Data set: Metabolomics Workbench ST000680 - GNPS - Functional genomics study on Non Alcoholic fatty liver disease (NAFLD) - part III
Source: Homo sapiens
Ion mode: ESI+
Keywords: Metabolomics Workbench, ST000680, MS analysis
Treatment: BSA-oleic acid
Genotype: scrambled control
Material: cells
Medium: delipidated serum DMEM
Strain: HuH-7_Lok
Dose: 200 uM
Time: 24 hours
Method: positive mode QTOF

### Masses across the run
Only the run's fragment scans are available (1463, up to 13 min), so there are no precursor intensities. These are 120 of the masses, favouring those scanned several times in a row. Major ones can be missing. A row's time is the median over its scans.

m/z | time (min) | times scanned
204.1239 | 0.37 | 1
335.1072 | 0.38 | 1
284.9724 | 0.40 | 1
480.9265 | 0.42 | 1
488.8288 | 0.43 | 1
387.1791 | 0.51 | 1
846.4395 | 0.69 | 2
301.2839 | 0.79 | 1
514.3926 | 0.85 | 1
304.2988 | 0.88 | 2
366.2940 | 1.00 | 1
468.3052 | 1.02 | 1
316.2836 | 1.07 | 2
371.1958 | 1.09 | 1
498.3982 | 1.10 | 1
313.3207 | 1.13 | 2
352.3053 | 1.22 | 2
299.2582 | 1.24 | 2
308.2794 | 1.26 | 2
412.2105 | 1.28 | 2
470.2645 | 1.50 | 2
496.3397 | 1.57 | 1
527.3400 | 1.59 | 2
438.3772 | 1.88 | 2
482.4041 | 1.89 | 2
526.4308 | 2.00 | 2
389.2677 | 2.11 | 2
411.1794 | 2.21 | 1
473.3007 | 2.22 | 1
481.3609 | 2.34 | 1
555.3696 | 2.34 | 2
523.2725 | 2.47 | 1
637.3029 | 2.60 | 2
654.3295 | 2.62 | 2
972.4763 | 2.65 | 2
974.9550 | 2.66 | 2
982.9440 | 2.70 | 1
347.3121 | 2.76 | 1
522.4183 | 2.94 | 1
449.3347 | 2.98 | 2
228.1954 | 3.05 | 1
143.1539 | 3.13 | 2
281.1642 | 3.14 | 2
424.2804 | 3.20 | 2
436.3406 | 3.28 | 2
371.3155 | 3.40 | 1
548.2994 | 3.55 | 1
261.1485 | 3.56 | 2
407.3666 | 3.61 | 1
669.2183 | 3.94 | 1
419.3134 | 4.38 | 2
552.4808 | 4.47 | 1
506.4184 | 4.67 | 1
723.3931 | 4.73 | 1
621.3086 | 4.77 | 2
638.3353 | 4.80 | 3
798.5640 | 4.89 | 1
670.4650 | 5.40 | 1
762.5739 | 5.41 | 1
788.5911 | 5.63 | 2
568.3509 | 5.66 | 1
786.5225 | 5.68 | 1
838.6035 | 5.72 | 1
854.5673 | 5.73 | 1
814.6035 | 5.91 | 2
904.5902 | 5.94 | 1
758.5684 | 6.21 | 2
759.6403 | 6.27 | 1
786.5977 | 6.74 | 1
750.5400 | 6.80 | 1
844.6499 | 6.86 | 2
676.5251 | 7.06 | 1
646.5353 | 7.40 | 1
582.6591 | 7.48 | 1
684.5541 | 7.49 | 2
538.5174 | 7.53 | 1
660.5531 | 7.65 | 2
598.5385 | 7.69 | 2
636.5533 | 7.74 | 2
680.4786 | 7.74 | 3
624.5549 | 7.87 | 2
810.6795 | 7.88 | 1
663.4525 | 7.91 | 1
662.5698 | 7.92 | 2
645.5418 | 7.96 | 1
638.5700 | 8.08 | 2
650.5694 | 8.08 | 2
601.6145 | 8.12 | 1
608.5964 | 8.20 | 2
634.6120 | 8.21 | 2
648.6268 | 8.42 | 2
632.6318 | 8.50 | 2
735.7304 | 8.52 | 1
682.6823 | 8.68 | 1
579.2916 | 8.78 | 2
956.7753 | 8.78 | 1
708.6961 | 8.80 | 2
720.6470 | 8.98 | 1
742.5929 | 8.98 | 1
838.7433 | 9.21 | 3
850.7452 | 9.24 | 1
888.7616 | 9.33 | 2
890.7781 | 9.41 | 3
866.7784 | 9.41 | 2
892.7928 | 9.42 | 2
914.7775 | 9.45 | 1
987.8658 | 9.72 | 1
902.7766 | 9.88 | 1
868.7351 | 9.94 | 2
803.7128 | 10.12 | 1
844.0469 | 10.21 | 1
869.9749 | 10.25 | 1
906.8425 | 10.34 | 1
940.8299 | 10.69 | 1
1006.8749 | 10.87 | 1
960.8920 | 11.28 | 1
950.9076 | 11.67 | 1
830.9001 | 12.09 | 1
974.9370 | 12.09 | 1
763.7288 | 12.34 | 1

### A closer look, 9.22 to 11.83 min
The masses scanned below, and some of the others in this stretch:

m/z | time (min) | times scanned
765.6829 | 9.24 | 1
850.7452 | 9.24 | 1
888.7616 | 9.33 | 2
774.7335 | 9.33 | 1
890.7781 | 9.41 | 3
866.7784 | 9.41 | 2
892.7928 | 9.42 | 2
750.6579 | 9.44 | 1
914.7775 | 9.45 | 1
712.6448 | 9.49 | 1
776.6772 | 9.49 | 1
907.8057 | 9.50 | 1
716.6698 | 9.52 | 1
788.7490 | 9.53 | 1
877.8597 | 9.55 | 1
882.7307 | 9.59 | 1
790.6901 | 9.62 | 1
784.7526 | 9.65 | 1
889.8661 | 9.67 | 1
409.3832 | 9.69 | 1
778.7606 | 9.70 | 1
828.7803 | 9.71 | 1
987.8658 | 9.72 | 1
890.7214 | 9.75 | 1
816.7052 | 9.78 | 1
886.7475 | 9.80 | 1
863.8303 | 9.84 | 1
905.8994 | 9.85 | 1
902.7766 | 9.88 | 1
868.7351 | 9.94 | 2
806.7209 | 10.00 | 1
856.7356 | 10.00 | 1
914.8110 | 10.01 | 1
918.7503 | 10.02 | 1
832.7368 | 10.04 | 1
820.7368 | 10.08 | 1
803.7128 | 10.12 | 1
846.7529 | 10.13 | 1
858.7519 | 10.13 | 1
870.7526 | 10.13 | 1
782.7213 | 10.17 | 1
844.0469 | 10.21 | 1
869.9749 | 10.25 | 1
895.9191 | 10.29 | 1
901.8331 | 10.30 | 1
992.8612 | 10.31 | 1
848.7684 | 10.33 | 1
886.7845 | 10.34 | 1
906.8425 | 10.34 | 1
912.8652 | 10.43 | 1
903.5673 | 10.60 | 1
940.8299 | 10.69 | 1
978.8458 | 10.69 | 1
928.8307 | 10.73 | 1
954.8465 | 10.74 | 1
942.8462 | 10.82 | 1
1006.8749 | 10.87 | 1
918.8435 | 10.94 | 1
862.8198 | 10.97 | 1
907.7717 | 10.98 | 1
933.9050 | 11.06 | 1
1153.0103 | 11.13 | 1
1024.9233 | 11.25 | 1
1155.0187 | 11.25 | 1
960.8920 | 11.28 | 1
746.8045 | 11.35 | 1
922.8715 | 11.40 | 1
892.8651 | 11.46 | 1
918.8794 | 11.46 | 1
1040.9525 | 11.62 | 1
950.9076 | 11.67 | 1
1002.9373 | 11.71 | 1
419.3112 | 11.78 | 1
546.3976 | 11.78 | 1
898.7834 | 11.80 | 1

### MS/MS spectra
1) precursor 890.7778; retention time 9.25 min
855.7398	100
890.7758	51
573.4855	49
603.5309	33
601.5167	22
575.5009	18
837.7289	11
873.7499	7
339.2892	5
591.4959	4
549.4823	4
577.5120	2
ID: Ion formula probably C55H104NO7+.
Annotated peaks:
  890.7758: C55H104NO7+ (precursor)
  873.7499: C55H101O7+ loss of NH3
  855.7398: C55H99O6+ loss of H2O + NH3
  837.7289: C55H97O5+ loss of 2 H2O + NH3
  601.5167: C39H69O4+
  591.4959: C37H67O5+
  575.5009: C37H67O4+
  573.4855: C37H65O4+
  339.2892: C21H39O3+

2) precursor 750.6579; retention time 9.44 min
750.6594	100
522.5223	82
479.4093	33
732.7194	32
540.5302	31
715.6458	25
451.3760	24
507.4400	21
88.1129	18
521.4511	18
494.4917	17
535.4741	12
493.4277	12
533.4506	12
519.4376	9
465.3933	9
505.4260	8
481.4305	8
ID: The ion is C46H88NO6+.
Annotated peaks:
  750.6594: C46H88NO6+ (precursor)
  715.6458: C46H85NO4+•
  535.4741: C34H63O4+
  522.5223: C34H68NO2+
  519.4376: C33H59O4+
  507.4400: C32H59O4+
  505.4260: C32H57O4+
  494.4917: C32H64NO2+
  493.4277: C31H57O4+
  479.4093: C30H55O4+
  465.3933: C29H53O4+
  451.3760: C28H51O4+

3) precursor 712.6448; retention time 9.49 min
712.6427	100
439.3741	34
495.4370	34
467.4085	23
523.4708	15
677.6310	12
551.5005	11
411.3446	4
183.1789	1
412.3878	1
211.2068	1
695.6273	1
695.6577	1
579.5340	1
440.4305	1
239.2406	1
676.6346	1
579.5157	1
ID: Ion formula probably C43H86NO6+. This scan alone may not settle the call.

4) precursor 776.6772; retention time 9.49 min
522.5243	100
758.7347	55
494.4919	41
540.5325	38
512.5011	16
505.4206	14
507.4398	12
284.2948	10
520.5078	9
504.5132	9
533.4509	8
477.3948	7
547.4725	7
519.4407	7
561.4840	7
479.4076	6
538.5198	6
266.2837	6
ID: The ion is C48H90NO6+. Likely class: Glycerolipids.
Annotated peaks:
  547.4725: C35H63O4+
  540.5325: C34H70NO3+
  538.5198: C34H68NO3+
  522.5243: C34H68NO2+
  520.5078: C34H66NO2+
  519.4407: C33H59O4+
  512.5011: C32H66NO3+
  507.4398: C32H59O4+
  504.5132: C34H66NO+
  494.4919: C32H64NO2+
  479.4076: C30H55O4+
  477.3948: C30H53O4+
  284.2948: C18H38NO+
  266.2837: C18H36N+

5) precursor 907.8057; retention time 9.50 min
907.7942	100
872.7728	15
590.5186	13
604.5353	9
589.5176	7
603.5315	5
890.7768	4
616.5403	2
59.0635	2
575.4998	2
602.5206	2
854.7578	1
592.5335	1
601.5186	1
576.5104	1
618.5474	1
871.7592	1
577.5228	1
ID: The ion is C55H107N2O7+. This ion alone may not settle the call.
Annotated peaks:
  890.7768: C55H104NO7+ loss of NH3
  872.7728: C55H102NO6+ loss of H2O + NH3
  854.7578: C55H100NO5+ loss of 2 H2O + NH3
  618.5474: C39H72NO4+
  575.4998: C32H67N2O6+

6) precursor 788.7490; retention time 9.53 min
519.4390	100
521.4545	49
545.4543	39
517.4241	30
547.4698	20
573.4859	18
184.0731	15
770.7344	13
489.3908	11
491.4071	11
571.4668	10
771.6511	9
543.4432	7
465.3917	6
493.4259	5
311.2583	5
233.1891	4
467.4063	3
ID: Ion formula probably C51H98NO4+.
Annotated peaks:
  770.7344: C51H96NO3+ loss of H2O
  547.4698: C35H63O4+
  521.4545: C33H61O4+
  519.4390: C33H59O4+
  493.4259: C31H57O4+
  491.4071: C31H55O4+
  465.3917: C29H53O4+
  311.2583: C19H35O3+

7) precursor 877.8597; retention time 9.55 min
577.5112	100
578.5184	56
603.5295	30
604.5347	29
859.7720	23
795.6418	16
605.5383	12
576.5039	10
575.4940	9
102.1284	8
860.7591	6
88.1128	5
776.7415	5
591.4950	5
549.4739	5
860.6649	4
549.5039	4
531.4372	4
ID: Fragments with one fitting formula: 102.1284 C6H16N+, 88.1128 C5H14N+.

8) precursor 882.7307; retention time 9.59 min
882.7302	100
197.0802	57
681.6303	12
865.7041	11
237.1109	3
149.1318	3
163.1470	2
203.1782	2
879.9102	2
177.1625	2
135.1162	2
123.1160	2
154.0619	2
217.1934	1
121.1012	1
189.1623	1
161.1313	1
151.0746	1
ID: C59H96NO4+; most likely C59H92O4 as [M+NH4]+. No structure assigned.
Annotated peaks:
  882.7302: C59H96NO4+ (precursor)
  865.7041: C59H93O4+ loss of NH3
  681.6303: C50H81+
  237.1109: C13H17O4+
  197.0802: C10H13O4+
  149.1318: C11H17+
Candidates for C59H92O4 [M+NH4]+, with the chance of each:
  Ubiquinol, COc1c(O)c(C)c(CC=C(C)CCC=C(C)CCC=C(C)CCC=C(C)CCC=C(C)CCC=C(C)CCC=C(C)CCC=C(C)CCC=C(C)CCC=C(C)C)c(O)c1OC (0.45)
  COc1c(O)c(C)c2c(c1OC)OC(C)(CCC=C(C)CCC=C(C)CCC=C(C)CCC=C(C)CCC=C(C)CCC=C(C)CCC=C(C)CCC=C(C)CCC=C(C)C)CC2 (0.12)
  something else (0.43)

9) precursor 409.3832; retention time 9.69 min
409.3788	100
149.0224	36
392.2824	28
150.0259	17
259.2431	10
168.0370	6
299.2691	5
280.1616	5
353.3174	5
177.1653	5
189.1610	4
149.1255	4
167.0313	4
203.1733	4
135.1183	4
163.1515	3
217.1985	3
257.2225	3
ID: No confident match or formula.

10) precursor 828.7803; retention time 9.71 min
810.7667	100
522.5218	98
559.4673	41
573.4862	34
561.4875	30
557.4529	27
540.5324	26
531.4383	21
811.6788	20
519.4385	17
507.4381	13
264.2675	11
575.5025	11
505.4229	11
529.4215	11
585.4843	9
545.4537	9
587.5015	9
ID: C54H102NO4+; most likely C54H101NO4 as [M+H]+. No structure assigned.
Annotated peaks:
  810.7667: C54H100NO3+ loss of H2O
  587.5015: C38H67O4+
  575.5025: C37H67O4+
  573.4862: C37H65O4+
  561.4875: C36H65O4+
  545.4537: C35H61O4+
  540.5324: C34H70NO3+
  531.4383: C34H59O4+
  522.5218: C34H68NO2+
  519.4385: C33H59O4+
  507.4381: C32H59O4+
  505.4229: C32H57O4+
  264.2675: C18H34N+
Candidates for C54H101NO4 [M+H]+, with the chance of each:
  CCCCCCCCC=CCCCCCCCC(=O)NC(COC(=O)CCCCCCCC=CCCCCCCCC)C(O)C=CCCCCCCCCCCCCC (0.10)
  something else (0.90)

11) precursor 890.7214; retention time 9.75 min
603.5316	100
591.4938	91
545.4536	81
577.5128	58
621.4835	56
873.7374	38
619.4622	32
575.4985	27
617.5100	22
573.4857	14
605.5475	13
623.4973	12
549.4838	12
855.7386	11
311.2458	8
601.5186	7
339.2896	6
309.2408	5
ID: The ion is C57H96NO6+. This scan alone may not settle the call.

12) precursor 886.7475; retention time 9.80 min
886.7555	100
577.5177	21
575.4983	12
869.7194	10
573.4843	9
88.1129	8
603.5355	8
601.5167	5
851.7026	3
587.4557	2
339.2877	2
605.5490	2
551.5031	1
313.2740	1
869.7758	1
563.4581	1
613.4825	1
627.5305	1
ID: Precursor loses NH3 to 869.7194. Fragments with one fitting formula: 88.1129 C5H14N+.

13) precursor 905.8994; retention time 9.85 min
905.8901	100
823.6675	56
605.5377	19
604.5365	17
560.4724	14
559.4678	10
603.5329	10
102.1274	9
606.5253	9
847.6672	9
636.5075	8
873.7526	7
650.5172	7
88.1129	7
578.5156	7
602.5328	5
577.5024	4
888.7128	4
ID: Fragments with one fitting formula: 102.1274 C6H16N+, 88.1129 C5H14N+.

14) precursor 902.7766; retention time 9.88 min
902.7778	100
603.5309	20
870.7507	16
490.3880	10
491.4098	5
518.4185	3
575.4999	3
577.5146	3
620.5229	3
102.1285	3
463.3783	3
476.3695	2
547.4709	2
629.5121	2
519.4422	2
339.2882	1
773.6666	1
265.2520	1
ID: Precursor loses CH4O to 870.7507. Fragments with one fitting formula: 102.1285 C6H16N+.

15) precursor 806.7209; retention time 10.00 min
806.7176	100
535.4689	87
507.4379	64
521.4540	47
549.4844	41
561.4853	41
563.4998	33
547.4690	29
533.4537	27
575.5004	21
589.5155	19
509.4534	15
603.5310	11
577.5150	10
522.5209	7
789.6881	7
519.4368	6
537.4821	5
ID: triacylglycerol; TG 47:2; C50H92O6; [M+NH4]+. Sum composition; the individual chains are not resolved.
Annotated peaks:
  806.7176: C50H96NO6+ (precursor)
  603.5310: C39H71O4+
  589.5155: C38H69O4+
  575.5004: C37H67O4+
  561.4853: C36H65O4+
  549.4844: C35H65O4+
  547.4690: C35H63O4+
  535.4689: C34H63O4+
  533.4537: C34H61O4+
  521.4540: C33H61O4+
  509.4534: C32H61O4+
  507.4379: C32H59O4+

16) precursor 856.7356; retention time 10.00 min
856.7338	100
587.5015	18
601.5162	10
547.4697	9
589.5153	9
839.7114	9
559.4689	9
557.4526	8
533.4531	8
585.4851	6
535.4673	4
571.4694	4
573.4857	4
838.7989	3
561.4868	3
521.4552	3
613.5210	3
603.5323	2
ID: Level 3: TG 51:5 | C54H94O6 | [M+NH4]+. Only the total of carbons and double bonds is known.
Annotated peaks:
  856.7338: C54H98NO6+ (precursor)
  839.7114: C54H95O6+ loss of NH3
  613.5210: C40H69O4+
  603.5323: C39H71O4+
  601.5162: C39H69O4+
  587.5015: C38H67O4+
  585.4851: C38H65O4+
  573.4857: C37H65O4+
  571.4694: C37H63O4+
  561.4868: C36H65O4+
  559.4689: C36H63O4+
  547.4697: C35H63O4+
  521.4552: C33H61O4+

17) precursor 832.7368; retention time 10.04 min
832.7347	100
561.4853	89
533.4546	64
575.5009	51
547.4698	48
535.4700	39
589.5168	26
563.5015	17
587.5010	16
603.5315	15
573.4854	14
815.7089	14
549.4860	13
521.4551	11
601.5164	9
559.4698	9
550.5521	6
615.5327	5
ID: Lipid: TG 49:3 (C52H94O6, [M+NH4]+). Only the total of carbons and double bonds is known.
Annotated peaks:
  832.7347: C52H98NO6+ (precursor)
  815.7089: C52H95O6+ loss of NH3
  615.5327: C40H71O4+
  603.5315: C39H71O4+
  601.5164: C39H69O4+
  589.5168: C38H69O4+
  587.5010: C38H67O4+
  575.5009: C37H67O4+
  573.4854: C37H65O4+
  563.5015: C36H67O4+
  561.4853: C36H65O4+
  559.4698: C36H63O4+
  549.4860: C35H65O4+
  547.4698: C35H63O4+
  535.4700: C34H63O4+
  533.4546: C34H61O4+
  521.4551: C33H61O4+

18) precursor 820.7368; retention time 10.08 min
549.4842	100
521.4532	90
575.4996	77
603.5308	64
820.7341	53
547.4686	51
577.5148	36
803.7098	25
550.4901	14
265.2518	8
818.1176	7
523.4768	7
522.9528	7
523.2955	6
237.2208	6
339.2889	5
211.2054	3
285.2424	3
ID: Lipid: TG 48:2 (C51H94O6, [M+NH4]+). Only the total of carbons and double bonds is known.
Annotated peaks:
  820.7341: C51H98NO6+ (precursor)
  803.7098: C51H95O6+ loss of NH3
  521.4532: C33H61O4+
  339.2889: C21H39O3+
  265.2518: C18H33O+
  237.2208: C16H29O+

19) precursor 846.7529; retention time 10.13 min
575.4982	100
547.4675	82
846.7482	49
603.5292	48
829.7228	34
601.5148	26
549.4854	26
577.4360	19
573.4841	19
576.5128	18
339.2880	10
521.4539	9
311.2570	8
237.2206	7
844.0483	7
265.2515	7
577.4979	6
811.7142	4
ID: Lipid: TG 50:3 (C53H96O6, [M+NH4]+).
Annotated peaks:
  846.7482: C53H100NO6+ (precursor)
  811.7142: C53H95O5+ loss of H2O + NH3
  576.5128: C37H68O4+•
  549.4854: C35H65O4+
  521.4539: C33H61O4+
  339.2880: C21H39O3+
  311.2570: C19H35O3+
  265.2515: C18H33O+
  237.2206: C16H29O+

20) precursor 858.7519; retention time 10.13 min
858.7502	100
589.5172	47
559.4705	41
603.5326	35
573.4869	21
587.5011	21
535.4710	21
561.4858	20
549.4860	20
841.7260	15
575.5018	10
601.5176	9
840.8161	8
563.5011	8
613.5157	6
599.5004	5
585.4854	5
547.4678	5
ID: triacylglycerol; TG 51:4; C54H96O6; [M+NH4]+.
Annotated peaks:
  858.7502: C54H100NO6+ (precursor)
  841.7260: C54H97O6+ loss of NH3
  613.5157: C40H69O4+
  603.5326: C39H71O4+
  601.5176: C39H69O4+
  599.5004: C39H67O4+
  589.5172: C38H69O4+
  587.5011: C38H67O4+
  585.4854: C38H65O4+
  575.5018: C37H67O4+
  573.4869: C37H65O4+
  563.5011: C36H67O4+
  561.4858: C36H65O4+
  559.4705: C36H63O4+
  549.4860: C35H65O4+
  535.4710: C34H63O4+

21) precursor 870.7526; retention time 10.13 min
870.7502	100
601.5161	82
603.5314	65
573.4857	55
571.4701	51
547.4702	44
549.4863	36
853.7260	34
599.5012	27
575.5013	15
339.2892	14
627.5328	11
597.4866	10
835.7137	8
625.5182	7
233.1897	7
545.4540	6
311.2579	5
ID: Lipid: TG 52:5 (C55H96O6, [M+NH4]+).
Annotated peaks:
  870.7502: C55H100NO6+ (precursor)
  853.7260: C55H97O6+ loss of NH3
  835.7137: C55H95O5+ loss of H2O + NH3
  627.5328: C41H71O4+
  625.5182: C41H69O4+
  603.5314: C39H71O4+
  601.5161: C39H69O4+
  599.5012: C39H67O4+
  597.4866: C39H65O4+
  575.5013: C37H67O4+
  573.4857: C37H65O4+
  571.4701: C37H63O4+
  549.4863: C35H65O4+
  547.4702: C35H63O4+
  545.4540: C35H61O4+
  339.2892: C21H39O3+
  311.2579: C19H35O3+
  233.1897: C16H25O+

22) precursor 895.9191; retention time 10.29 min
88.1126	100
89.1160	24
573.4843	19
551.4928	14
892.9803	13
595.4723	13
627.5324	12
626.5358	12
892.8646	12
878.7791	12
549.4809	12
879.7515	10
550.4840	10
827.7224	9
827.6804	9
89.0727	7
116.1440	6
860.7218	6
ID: Fragments with one fitting formula: 116.1440 C7H18N+, 88.1126 C5H14N+.

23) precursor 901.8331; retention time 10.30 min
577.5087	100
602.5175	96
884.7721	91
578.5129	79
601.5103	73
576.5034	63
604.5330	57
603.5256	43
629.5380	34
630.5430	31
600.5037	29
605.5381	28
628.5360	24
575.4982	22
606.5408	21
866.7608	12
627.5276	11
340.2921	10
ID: Ion formula probably C57H109N2O5+. This ion alone may not settle the call.
Annotated peaks:
  630.5430: C40H72NO4+
  629.5380: C40H71NO4+•
  604.5330: C38H70NO4+
  602.5175: C38H68NO4+
  578.5129: C36H68NO4+
  577.5087: C36H67NO4+•

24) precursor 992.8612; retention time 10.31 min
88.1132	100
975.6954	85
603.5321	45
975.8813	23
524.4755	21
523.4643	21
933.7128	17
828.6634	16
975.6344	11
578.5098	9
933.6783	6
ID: Ion formula probably C64H114NO6+.

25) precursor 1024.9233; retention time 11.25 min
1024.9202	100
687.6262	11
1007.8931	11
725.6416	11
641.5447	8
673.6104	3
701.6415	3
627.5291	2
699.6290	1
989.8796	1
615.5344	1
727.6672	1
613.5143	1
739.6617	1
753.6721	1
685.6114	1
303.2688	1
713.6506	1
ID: Ion formula probably C66H122NO6+.
Annotated peaks:
  1024.9202: C66H122NO6+ (precursor)
  753.6721: C50H89O4+
  739.6617: C49H87O4+
  725.6416: C48H85O4+
  701.6415: C46H85O4+
  699.6290: C46H83O4+
  687.6262: C45H83O4+
  685.6114: C45H81O4+
  673.6104: C44H81O4+
  615.5344: C40H71O4+
  303.2688: C21H35O+

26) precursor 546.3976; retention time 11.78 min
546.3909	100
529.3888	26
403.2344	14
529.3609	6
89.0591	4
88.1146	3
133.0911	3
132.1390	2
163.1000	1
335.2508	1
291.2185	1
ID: Fragments with one fitting formula: 132.1390 C7H18NO+, 89.0591 C4H9O2+.

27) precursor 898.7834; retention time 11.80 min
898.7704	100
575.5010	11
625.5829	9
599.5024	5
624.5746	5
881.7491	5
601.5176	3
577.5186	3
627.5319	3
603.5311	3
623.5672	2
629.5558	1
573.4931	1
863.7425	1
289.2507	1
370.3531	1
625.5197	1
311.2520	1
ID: The ion is C57H104NO6+.
Annotated peaks:
  627.5319: C41H71O4+
  625.5197: C41H69O4+
  624.5746: C42H74NO2+
  603.5311: C39H71O4+
  601.5176: C39H69O4+
  599.5024: C39H67O4+
  577.5186: C37H69O4+
  575.5010: C37H67O4+

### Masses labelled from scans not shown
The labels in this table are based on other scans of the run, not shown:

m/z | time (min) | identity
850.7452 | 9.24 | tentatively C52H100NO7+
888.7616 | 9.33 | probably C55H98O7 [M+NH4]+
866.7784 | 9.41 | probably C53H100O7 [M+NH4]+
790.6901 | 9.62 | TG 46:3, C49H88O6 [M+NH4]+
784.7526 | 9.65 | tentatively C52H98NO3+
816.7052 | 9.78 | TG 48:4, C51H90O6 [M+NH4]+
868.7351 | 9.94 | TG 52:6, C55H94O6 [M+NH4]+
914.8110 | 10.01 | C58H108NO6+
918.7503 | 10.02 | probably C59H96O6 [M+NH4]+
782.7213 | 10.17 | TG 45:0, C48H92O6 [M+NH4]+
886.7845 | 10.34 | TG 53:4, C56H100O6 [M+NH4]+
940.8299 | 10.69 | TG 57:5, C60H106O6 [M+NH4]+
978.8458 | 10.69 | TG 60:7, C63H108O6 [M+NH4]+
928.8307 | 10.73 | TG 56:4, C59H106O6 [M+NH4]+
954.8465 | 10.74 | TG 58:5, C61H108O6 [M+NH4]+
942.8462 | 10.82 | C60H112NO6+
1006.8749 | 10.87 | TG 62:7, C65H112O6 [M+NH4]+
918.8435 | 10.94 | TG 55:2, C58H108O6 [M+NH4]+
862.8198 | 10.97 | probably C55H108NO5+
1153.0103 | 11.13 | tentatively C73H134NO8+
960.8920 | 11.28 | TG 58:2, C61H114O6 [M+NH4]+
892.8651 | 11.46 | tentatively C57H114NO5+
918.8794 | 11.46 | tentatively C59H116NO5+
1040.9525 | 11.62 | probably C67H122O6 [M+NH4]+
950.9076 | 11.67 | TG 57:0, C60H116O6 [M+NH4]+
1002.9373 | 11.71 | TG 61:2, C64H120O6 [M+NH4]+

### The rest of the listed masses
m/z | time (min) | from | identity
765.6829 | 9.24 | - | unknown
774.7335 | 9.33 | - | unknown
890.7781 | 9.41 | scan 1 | tentatively C55H104NO7+
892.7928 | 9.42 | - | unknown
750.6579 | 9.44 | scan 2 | C46H88NO6+
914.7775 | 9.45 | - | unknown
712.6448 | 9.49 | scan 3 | tentatively C43H86NO6+
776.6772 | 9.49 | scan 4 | C48H90NO6+
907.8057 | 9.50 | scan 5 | probably C55H107N2O7+
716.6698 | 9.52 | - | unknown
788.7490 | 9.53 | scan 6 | tentatively C51H98NO4+
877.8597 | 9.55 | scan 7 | unknown
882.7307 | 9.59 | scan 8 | probably C59H92O4 [M+NH4]+
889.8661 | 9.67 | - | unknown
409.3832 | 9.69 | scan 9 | unknown
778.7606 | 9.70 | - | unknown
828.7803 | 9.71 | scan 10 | probably C54H101NO4 [M+H]+
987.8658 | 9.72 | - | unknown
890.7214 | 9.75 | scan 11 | probably C57H96NO6+
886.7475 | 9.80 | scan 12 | unknown
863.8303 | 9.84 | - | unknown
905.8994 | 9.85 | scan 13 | unknown
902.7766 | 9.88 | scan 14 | unknown
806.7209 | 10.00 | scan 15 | TG 47:2, C50H92O6 [M+NH4]+
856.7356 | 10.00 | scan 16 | TG 51:5, C54H94O6 [M+NH4]+
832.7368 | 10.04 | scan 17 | TG 49:3, C52H94O6 [M+NH4]+
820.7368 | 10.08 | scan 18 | TG 48:2, C51H94O6 [M+NH4]+
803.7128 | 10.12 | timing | probably [M+H]+ of the molecule that gives 820.7368 (TG 48:2)
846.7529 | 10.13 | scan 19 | TG 50:3, C53H96O6 [M+NH4]+
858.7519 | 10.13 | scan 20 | TG 51:4, C54H96O6 [M+NH4]+
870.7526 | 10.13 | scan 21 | TG 52:5, C55H96O6 [M+NH4]+
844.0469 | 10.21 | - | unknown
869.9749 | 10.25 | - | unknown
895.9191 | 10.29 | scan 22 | unknown
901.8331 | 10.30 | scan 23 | tentatively C57H109N2O5+
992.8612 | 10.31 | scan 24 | tentatively C64H114NO6+
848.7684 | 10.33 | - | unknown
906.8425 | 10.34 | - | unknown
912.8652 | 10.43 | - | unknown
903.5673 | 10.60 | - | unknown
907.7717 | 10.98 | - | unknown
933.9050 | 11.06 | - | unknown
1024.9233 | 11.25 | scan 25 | tentatively C66H122NO6+
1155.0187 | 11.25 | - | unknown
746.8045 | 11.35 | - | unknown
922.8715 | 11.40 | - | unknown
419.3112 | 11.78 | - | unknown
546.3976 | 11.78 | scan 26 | unknown
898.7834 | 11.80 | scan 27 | C57H104NO6+

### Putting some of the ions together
- At 10.08 min, 2 masses probably come from one molecule, TG 48:2 (C51H94O6): 820.7368 [M+NH4]+ and 803.7128 [M+H]+.